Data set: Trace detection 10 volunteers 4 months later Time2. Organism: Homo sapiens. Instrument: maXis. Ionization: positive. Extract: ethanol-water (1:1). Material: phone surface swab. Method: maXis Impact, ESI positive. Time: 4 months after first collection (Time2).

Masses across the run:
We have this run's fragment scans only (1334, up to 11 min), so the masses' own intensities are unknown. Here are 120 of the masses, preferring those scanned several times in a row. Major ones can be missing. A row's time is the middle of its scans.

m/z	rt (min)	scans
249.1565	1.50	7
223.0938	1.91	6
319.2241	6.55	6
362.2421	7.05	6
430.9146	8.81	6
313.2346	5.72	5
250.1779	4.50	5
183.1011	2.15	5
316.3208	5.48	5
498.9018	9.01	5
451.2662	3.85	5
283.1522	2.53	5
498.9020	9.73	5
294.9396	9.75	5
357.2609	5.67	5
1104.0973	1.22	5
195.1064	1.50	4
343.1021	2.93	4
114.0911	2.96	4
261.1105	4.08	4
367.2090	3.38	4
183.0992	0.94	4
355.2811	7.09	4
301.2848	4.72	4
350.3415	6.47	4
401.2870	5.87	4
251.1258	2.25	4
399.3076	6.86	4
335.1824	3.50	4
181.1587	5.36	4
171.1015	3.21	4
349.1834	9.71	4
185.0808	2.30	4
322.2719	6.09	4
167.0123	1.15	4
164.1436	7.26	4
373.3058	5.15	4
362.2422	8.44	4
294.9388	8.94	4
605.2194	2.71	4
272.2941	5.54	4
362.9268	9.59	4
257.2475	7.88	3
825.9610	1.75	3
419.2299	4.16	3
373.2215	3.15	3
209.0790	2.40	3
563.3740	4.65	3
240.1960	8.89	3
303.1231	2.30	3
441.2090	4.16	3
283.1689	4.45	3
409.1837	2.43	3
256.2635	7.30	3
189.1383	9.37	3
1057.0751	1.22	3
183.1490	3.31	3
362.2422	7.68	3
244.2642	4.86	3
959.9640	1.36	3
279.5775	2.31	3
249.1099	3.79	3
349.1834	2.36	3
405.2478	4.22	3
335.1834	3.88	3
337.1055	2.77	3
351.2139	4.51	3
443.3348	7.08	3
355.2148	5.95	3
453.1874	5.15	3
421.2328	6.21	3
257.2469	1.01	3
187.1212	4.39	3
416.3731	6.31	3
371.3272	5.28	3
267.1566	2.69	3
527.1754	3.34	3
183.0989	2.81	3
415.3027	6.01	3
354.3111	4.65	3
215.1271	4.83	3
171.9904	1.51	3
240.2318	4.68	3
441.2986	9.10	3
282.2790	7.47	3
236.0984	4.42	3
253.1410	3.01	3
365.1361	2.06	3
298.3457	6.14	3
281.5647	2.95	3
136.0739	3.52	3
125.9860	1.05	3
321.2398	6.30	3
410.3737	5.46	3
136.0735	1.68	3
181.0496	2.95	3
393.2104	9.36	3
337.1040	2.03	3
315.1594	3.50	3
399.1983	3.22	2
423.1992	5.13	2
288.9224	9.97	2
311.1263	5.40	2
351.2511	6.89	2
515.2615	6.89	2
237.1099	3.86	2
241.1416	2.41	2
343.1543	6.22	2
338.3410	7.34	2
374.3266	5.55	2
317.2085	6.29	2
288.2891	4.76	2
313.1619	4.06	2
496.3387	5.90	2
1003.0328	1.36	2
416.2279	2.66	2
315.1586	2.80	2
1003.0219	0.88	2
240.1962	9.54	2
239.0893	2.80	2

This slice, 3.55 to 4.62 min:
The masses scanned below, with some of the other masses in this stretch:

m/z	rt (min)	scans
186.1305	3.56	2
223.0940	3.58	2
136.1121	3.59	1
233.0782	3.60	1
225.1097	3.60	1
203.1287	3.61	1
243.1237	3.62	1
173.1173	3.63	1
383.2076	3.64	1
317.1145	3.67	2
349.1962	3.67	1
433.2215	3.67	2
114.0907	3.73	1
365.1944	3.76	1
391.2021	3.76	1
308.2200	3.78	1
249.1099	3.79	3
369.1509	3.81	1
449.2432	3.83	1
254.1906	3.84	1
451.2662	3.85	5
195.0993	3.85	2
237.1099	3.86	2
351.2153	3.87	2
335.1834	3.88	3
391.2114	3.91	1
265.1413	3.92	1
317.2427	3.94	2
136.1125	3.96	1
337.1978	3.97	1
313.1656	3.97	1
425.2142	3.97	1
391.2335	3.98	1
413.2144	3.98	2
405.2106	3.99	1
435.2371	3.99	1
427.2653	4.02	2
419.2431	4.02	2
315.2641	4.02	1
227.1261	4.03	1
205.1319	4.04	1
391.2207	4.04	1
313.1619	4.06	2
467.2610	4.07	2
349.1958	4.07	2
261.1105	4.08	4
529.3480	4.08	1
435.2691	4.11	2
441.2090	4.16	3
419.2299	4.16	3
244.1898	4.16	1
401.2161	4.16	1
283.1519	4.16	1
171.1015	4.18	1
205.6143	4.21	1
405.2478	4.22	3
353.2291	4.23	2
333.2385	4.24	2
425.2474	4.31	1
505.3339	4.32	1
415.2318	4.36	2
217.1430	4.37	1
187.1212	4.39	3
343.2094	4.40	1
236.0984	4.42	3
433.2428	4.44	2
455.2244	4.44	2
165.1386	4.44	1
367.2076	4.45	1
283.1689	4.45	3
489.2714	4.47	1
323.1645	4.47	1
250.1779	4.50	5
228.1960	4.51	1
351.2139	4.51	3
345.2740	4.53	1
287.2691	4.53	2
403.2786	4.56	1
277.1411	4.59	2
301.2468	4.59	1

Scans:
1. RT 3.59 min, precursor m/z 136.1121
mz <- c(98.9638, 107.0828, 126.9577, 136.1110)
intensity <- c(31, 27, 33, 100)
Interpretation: Tentative composition C9H14N+.

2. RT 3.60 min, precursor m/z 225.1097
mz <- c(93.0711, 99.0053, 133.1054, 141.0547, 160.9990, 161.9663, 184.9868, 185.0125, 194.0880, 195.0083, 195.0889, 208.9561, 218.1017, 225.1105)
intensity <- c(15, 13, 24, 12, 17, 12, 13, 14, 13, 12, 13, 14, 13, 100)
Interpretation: Ion formula C10H18NaO4+; adduct and structure open. Another ion of the same compound would help confirm this. Much of the strong signal is not assigned to this ion.

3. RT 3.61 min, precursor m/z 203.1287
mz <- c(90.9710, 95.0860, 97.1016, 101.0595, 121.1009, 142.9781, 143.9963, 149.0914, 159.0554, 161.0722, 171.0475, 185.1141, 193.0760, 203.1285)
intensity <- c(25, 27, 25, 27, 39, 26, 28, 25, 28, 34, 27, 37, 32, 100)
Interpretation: Fragments: 121.1009 C9H13+, 101.0595 C5H9O2+, 95.0860 C7H11+. Tentative composition C10H19O4+. Much of the strong signal is not assigned to this ion.

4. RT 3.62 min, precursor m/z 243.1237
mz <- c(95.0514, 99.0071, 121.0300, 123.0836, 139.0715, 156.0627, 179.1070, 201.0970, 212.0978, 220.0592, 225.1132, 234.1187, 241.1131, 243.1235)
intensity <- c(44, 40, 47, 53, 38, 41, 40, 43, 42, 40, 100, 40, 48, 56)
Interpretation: Losses from the precursor: H2O to 225.1132, CH2O2 + H2O to 179.1070. Fragment formulas: 225.1132 C12H17O4+, 179.1070 C11H15O2+, 121.0300 C7H5O2+. Tentative composition C12H19O5+. Much of the strong signal is not assigned to this ion.

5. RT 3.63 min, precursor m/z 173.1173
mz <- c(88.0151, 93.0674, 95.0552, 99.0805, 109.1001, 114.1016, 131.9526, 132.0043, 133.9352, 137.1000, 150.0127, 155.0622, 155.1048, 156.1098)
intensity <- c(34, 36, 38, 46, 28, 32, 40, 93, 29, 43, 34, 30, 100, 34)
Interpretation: Assigned ions: 155.1048 C9H15O2+, 99.0805 C6H11O+. Tentative composition C9H17O3+. Much of the strong signal is not assigned to this ion.

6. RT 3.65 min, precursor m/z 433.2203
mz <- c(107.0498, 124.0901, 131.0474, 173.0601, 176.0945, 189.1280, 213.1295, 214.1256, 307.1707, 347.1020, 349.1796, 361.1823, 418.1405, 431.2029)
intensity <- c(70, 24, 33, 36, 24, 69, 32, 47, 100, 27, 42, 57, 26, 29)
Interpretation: Ion C24H33O7+, likely [M+H]+ of C24H32O7; structure open. A better scan would help confirm this. Confidence 0.90.

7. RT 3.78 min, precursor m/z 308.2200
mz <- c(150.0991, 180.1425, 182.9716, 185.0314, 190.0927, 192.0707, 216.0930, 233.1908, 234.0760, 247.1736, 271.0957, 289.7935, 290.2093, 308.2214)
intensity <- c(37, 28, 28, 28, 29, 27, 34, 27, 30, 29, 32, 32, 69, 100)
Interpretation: Losses from the precursor: H2O to 290.2093, C2H5NO2 to 233.1908. Tentative composition C18H30NO3+. A better scan would help confirm this. Much of the strong signal is not assigned to this ion.

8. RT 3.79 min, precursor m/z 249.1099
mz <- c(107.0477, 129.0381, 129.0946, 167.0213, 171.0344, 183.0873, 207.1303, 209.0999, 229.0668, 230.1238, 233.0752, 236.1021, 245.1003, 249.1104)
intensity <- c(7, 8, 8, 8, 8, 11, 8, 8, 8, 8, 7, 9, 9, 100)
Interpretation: Tentative composition C12H18NaO4+. Another ion of the same compound would help confirm this.

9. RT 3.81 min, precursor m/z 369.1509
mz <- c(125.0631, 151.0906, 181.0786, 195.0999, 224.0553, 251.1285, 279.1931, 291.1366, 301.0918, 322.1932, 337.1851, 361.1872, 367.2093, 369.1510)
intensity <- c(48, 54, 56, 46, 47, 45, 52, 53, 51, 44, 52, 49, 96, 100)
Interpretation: Losses from the precursor: C5H8 to 301.0918. Ion formula C16H26NaO8+; adduct and structure open. Another ion of the same compound would help confirm this. Much of the strong signal is not assigned to this ion.

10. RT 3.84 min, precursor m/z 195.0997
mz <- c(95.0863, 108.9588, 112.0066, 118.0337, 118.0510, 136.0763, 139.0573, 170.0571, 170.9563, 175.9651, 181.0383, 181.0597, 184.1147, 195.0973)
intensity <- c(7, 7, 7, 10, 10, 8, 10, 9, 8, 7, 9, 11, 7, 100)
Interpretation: Ion formula C9H16NaO3+; adduct and structure open. Another ion of the same compound would help confirm this.

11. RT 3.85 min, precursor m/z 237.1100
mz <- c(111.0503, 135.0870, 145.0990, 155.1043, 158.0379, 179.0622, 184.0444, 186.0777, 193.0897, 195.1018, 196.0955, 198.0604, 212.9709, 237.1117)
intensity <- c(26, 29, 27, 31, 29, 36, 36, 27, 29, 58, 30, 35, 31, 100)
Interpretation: Losses from the precursor: C2H2O to 195.1018. Tentative composition C11H18NaO4+. Another ion of the same compound would help confirm this. Much of the strong signal is not assigned to this ion.

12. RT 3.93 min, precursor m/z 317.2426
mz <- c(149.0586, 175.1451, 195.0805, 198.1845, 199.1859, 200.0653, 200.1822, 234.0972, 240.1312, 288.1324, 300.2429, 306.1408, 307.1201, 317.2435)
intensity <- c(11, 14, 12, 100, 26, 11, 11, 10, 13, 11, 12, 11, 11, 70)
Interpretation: Tentative composition C16H33N2O4+. A better scan would help confirm this.

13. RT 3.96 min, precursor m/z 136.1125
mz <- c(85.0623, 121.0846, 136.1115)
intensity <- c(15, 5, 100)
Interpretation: Tentative composition C9H14N+. A better scan would help confirm this.

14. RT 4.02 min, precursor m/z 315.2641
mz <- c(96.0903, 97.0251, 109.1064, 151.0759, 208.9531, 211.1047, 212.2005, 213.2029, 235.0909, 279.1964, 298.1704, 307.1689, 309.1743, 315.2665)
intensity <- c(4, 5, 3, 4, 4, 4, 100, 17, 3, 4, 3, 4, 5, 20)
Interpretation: Ion formula C17H35N2O3+; adduct and structure open. A better scan would help confirm this. Confidence 0.96.
Ranked candidates for C17H34N2O3 [M+H]+:
  2-[3-(decanoylamino)propyl-dimethylazaniumyl]acetate, CCCCCCCCCC(=O)NCCC[N+](C)(C)CC(=O)[O-], p=48%
  something else, p=52%

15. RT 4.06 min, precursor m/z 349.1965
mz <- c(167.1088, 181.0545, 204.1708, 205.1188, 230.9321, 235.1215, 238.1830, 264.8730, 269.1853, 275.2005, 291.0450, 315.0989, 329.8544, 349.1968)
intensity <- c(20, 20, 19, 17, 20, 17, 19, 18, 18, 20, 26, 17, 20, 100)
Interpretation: Losses from the precursor: C2H2O3 to 275.2005. Tentative composition C18H30NaO5+. Another ion of the same compound would help confirm this. Much of the strong signal is not assigned to this ion.

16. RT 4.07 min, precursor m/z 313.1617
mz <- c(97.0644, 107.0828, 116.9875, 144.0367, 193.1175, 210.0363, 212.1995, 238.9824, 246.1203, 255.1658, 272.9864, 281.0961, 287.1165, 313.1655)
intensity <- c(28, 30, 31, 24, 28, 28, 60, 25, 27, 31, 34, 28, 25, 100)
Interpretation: Tentative composition C14H26NaO6+. Another ion of the same compound would help confirm this. Much of the strong signal is not assigned to this ion.

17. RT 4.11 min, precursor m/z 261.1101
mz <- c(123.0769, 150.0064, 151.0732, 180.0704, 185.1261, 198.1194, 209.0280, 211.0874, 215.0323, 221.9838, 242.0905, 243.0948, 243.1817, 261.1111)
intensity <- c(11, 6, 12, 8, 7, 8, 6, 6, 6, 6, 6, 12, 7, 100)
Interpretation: Tentative composition C13H18NaO4+. Another ion of the same compound would help confirm this.

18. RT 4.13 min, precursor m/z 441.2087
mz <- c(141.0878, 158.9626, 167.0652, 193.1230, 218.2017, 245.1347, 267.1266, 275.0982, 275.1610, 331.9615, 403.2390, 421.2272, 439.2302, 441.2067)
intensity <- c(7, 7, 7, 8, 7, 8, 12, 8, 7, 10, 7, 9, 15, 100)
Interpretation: Tentative composition C20H34NaO9+. Another ion of the same compound would help confirm this.

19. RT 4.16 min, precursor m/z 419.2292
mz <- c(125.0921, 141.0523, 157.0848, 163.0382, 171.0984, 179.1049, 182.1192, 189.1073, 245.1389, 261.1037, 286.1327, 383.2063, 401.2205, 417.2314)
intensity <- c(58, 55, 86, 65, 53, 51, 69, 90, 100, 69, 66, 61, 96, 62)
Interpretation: Losses from the precursor: H2O to 401.2205. Tentative composition C20H35O9+. A better scan would help confirm this.

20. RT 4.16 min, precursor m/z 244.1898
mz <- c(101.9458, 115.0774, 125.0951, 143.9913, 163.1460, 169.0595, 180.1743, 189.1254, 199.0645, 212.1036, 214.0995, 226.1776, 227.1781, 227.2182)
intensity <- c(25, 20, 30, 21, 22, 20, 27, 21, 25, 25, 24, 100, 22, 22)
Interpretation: Losses from the precursor: CH2O2 + H2O to 180.1743. Assigned ions: 226.1776 C13H24NO2+, 180.1743 C12H22N+, 163.1460 C12H19+, 125.0951 C8H13O+. Tentative composition C13H26NO3+. Much of the strong signal is not assigned to this ion.

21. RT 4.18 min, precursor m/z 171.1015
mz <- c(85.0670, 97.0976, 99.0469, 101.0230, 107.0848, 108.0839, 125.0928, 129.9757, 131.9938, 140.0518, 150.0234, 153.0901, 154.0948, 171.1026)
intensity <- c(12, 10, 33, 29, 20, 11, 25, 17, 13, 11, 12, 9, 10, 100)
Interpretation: Losses from the precursor: CH2O2 + H2O to 107.0848. Tentative composition C9H15O3+.

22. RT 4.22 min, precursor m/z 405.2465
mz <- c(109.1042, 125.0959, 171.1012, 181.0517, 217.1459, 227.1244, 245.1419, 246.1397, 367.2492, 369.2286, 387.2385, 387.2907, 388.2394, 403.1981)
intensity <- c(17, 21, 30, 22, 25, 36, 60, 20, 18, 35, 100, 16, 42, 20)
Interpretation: Losses from the precursor: H2O to 387.2385, 2 H2O to 369.2286. Ion formula C20H37O8+; adduct and structure open. A better scan would help confirm this. Much of the strong signal is not assigned to this ion.

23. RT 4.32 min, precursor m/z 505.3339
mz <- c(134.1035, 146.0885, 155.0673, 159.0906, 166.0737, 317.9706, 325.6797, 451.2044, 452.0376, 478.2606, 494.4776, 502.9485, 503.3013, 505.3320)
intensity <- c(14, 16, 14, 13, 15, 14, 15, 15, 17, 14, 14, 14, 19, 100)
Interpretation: Tentative composition C24H50NaO9+. Another ion of the same compound would help confirm this. Much of the strong signal is not assigned to this ion.

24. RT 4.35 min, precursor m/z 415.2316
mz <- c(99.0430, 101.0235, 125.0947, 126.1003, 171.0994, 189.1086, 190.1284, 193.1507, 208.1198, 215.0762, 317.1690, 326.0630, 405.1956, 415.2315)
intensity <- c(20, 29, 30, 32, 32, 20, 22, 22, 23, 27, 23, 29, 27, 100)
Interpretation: Tentative composition C21H35O8+. Another ion of the same compound would help confirm this. Much of the strong signal is not assigned to this ion.

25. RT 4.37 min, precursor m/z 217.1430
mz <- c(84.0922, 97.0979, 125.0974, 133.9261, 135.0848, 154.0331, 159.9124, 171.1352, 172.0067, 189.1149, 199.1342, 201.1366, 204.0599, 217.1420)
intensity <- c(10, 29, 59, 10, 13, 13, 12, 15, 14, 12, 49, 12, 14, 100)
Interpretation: Losses from the precursor: H2O to 199.1342. Assigned product ions: 199.1342 C11H19O3+, 125.0974 C8H13O+. Ion formula C11H21O4+; adduct and structure open.

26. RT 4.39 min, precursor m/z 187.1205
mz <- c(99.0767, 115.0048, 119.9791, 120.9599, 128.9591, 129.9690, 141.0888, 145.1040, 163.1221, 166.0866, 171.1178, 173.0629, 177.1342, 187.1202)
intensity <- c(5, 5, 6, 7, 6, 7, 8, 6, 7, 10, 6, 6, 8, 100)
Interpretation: Tentative composition C10H16N2Na+. Another ion of the same compound would help confirm this.

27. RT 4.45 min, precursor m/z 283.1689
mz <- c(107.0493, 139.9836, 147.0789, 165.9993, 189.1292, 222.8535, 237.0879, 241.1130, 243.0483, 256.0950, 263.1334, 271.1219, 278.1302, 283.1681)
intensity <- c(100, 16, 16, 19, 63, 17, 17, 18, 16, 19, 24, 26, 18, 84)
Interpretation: Fragment formulas: 189.1292 C13H17O+, 147.0789 C10H11O+, 107.0493 C7H7O+. Tentative composition C19H23O2+. Much of the strong signal is not assigned to this ion.

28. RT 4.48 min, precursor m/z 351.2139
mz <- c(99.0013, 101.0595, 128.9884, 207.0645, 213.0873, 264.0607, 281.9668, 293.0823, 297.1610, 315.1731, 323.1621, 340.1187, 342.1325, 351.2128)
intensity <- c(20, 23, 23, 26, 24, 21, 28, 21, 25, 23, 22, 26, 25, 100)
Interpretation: Tentative composition C18H32NaO5+. Another ion of the same compound would help confirm this. Much of the strong signal is not assigned to this ion.

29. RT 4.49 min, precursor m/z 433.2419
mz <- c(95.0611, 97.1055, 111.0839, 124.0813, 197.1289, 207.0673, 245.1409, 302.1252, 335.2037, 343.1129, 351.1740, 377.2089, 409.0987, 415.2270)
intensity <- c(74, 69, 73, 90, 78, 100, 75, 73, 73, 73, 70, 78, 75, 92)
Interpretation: Ion formula C21H37O9+; adduct and structure open. A better scan would help confirm this. Much of the strong signal is not assigned to this ion.

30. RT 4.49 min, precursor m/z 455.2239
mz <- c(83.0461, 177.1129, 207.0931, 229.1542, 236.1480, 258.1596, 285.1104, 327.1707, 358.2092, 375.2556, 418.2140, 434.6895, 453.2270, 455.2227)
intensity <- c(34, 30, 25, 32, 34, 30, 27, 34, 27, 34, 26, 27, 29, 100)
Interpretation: Tentative composition C21H36NaO9+. Another ion of the same compound would help confirm this.

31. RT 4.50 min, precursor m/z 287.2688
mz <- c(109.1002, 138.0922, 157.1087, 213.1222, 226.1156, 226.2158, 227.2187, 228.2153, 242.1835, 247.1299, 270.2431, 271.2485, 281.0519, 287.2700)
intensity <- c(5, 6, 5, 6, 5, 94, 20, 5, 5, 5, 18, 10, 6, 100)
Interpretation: Assigned product ions: 270.2431 C16H32NO2+, 226.2158 C14H28NO+, 138.0922 C8H12NO+. Ion C16H35N2O2+, likely [M+H]+ of C16H34N2O2; structure open. Confidence 0.93.
Ranked candidates for C16H34N2O2 [M+H]+:
  N-[2-(2-hydroxyethylamino)ethyl]dodecanamide, CCCCCCCCCCCC(=O)NCCNCCO, p=47%
  N-(2-aminoethyl)-N-(2-hydroxyethyl)dodecanamide, CCCCCCCCCCCC(=O)N(CCN)CCO, p=5%
  something else, p=48%

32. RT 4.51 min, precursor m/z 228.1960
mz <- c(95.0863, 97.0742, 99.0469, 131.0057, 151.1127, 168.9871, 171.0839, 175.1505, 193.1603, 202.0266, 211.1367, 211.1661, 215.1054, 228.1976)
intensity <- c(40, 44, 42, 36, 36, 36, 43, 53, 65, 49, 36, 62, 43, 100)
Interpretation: Losses from the precursor: H2O + NH3 to 193.1603. Assigned ions: 193.1603 C13H21O+, 151.1127 C10H15O+, 95.0863 C7H11+. Tentative composition C13H26NO2+. Much of the strong signal is not assigned to this ion.

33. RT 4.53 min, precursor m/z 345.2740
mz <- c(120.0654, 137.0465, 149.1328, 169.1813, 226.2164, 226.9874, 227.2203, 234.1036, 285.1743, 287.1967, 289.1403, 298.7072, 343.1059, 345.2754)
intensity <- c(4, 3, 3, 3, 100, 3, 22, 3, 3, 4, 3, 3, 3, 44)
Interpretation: Tentative composition C18H37N2O4+. A better scan would help confirm this. Confidence 0.56.
Ranked candidates for C18H36N2O4 [M+H]+:
  CCCCCCCCCCCC(=O)NCCN(CCO)CC(=O)O, p=36%
  something else, p=64%

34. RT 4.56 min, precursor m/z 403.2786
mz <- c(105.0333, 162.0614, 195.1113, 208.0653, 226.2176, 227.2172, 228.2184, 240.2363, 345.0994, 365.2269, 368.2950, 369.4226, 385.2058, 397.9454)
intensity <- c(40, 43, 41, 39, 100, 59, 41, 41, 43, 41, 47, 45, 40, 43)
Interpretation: Tentative composition C20H39N2O6+. A better scan would help confirm this. Much of the strong signal is not assigned to this ion.

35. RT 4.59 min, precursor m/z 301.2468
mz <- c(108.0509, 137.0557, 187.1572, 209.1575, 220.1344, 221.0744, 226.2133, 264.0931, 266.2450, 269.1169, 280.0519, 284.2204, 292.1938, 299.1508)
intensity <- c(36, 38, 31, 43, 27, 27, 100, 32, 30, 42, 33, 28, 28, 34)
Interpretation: Losses from the precursor: NH3 to 284.2204. Ion formula C16H33N2O3+; adduct and structure open. A better scan would help confirm this. Much of the strong signal is not assigned to this ion.

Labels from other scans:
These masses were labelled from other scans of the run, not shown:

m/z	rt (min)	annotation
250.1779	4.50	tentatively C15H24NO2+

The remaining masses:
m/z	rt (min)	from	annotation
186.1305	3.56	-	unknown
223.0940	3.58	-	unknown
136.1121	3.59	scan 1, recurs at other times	tentatively C9H14N+ (perhaps background, or a peak's tail)
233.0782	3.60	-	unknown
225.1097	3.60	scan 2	probably C10H18NaO4+ (the spectrum may be mixed)
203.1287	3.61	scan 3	tentatively C10H19O4+ (the spectrum may be mixed)
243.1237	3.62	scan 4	tentatively C12H19O5+ (the spectrum may be mixed)
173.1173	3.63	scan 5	tentatively C9H17O3+ (the spectrum may be mixed)
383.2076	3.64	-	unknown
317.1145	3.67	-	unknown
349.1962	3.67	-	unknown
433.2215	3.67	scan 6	probably C24H32O7 [M+H]+
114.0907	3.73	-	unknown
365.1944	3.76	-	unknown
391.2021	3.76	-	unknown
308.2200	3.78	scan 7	tentatively C18H30NO3+ (the spectrum may be mixed)
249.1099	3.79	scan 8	tentatively C12H18NaO4+
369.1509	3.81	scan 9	probably C16H26NaO8+ (the spectrum may be mixed)
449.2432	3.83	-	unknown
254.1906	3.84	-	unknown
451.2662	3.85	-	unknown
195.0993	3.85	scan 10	probably C9H16NaO3+
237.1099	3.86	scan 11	tentatively C11H18NaO4+ (the spectrum may be mixed)
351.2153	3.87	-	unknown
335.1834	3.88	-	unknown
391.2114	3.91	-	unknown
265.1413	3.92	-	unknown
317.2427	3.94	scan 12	tentatively C16H33N2O4+
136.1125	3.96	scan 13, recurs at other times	tentatively C9H14N+ (perhaps background, or a peak's tail)
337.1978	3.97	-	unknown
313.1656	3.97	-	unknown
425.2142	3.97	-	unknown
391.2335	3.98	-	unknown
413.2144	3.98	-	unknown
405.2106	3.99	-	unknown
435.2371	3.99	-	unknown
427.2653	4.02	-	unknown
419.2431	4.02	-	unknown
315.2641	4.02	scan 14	probably C17H35N2O3+
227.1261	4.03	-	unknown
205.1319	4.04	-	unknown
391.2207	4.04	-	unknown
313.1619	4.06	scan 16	tentatively C14H26NaO6+ (the spectrum may be mixed)
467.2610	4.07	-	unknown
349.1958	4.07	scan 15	tentatively C18H30NaO5+ (the spectrum may be mixed)
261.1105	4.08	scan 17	tentatively C13H18NaO4+
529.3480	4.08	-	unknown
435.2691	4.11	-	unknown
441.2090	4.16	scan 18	tentatively C20H34NaO9+
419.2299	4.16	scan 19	tentatively C20H35O9+
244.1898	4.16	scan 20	tentatively C13H26NO3+ (the spectrum may be mixed)
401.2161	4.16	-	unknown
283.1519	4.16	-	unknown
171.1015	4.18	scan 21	tentatively C9H15O3+
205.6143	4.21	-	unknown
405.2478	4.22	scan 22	probably C20H37O8+ (the spectrum may be mixed)
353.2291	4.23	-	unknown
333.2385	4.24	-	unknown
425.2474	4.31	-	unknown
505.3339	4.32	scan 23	tentatively C24H50NaO9+ (the spectrum may be mixed)
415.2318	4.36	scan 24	tentatively C21H35O8+ (the spectrum may be mixed)
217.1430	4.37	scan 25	probably C11H21O4+
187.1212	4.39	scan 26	tentatively C10H16N2Na+
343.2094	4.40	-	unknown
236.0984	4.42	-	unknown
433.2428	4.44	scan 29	probably C21H37O9+ (the spectrum may be mixed)
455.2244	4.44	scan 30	tentatively C21H36NaO9+
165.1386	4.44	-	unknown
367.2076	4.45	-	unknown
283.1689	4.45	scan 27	tentatively C19H23O2+ (the spectrum may be mixed)
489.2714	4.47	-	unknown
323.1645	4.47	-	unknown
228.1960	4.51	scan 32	tentatively C13H26NO2+ (the spectrum may be mixed)
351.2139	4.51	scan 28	tentatively C18H32NaO5+ (the spectrum may be mixed)
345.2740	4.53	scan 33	tentatively C18H37N2O4+
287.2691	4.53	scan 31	probably C16H34N2O2 [M+H]+
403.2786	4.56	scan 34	tentatively C20H39N2O6+ (the spectrum may be mixed)
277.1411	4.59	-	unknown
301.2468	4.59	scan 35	probably C16H33N2O3+ (the spectrum may be mixed)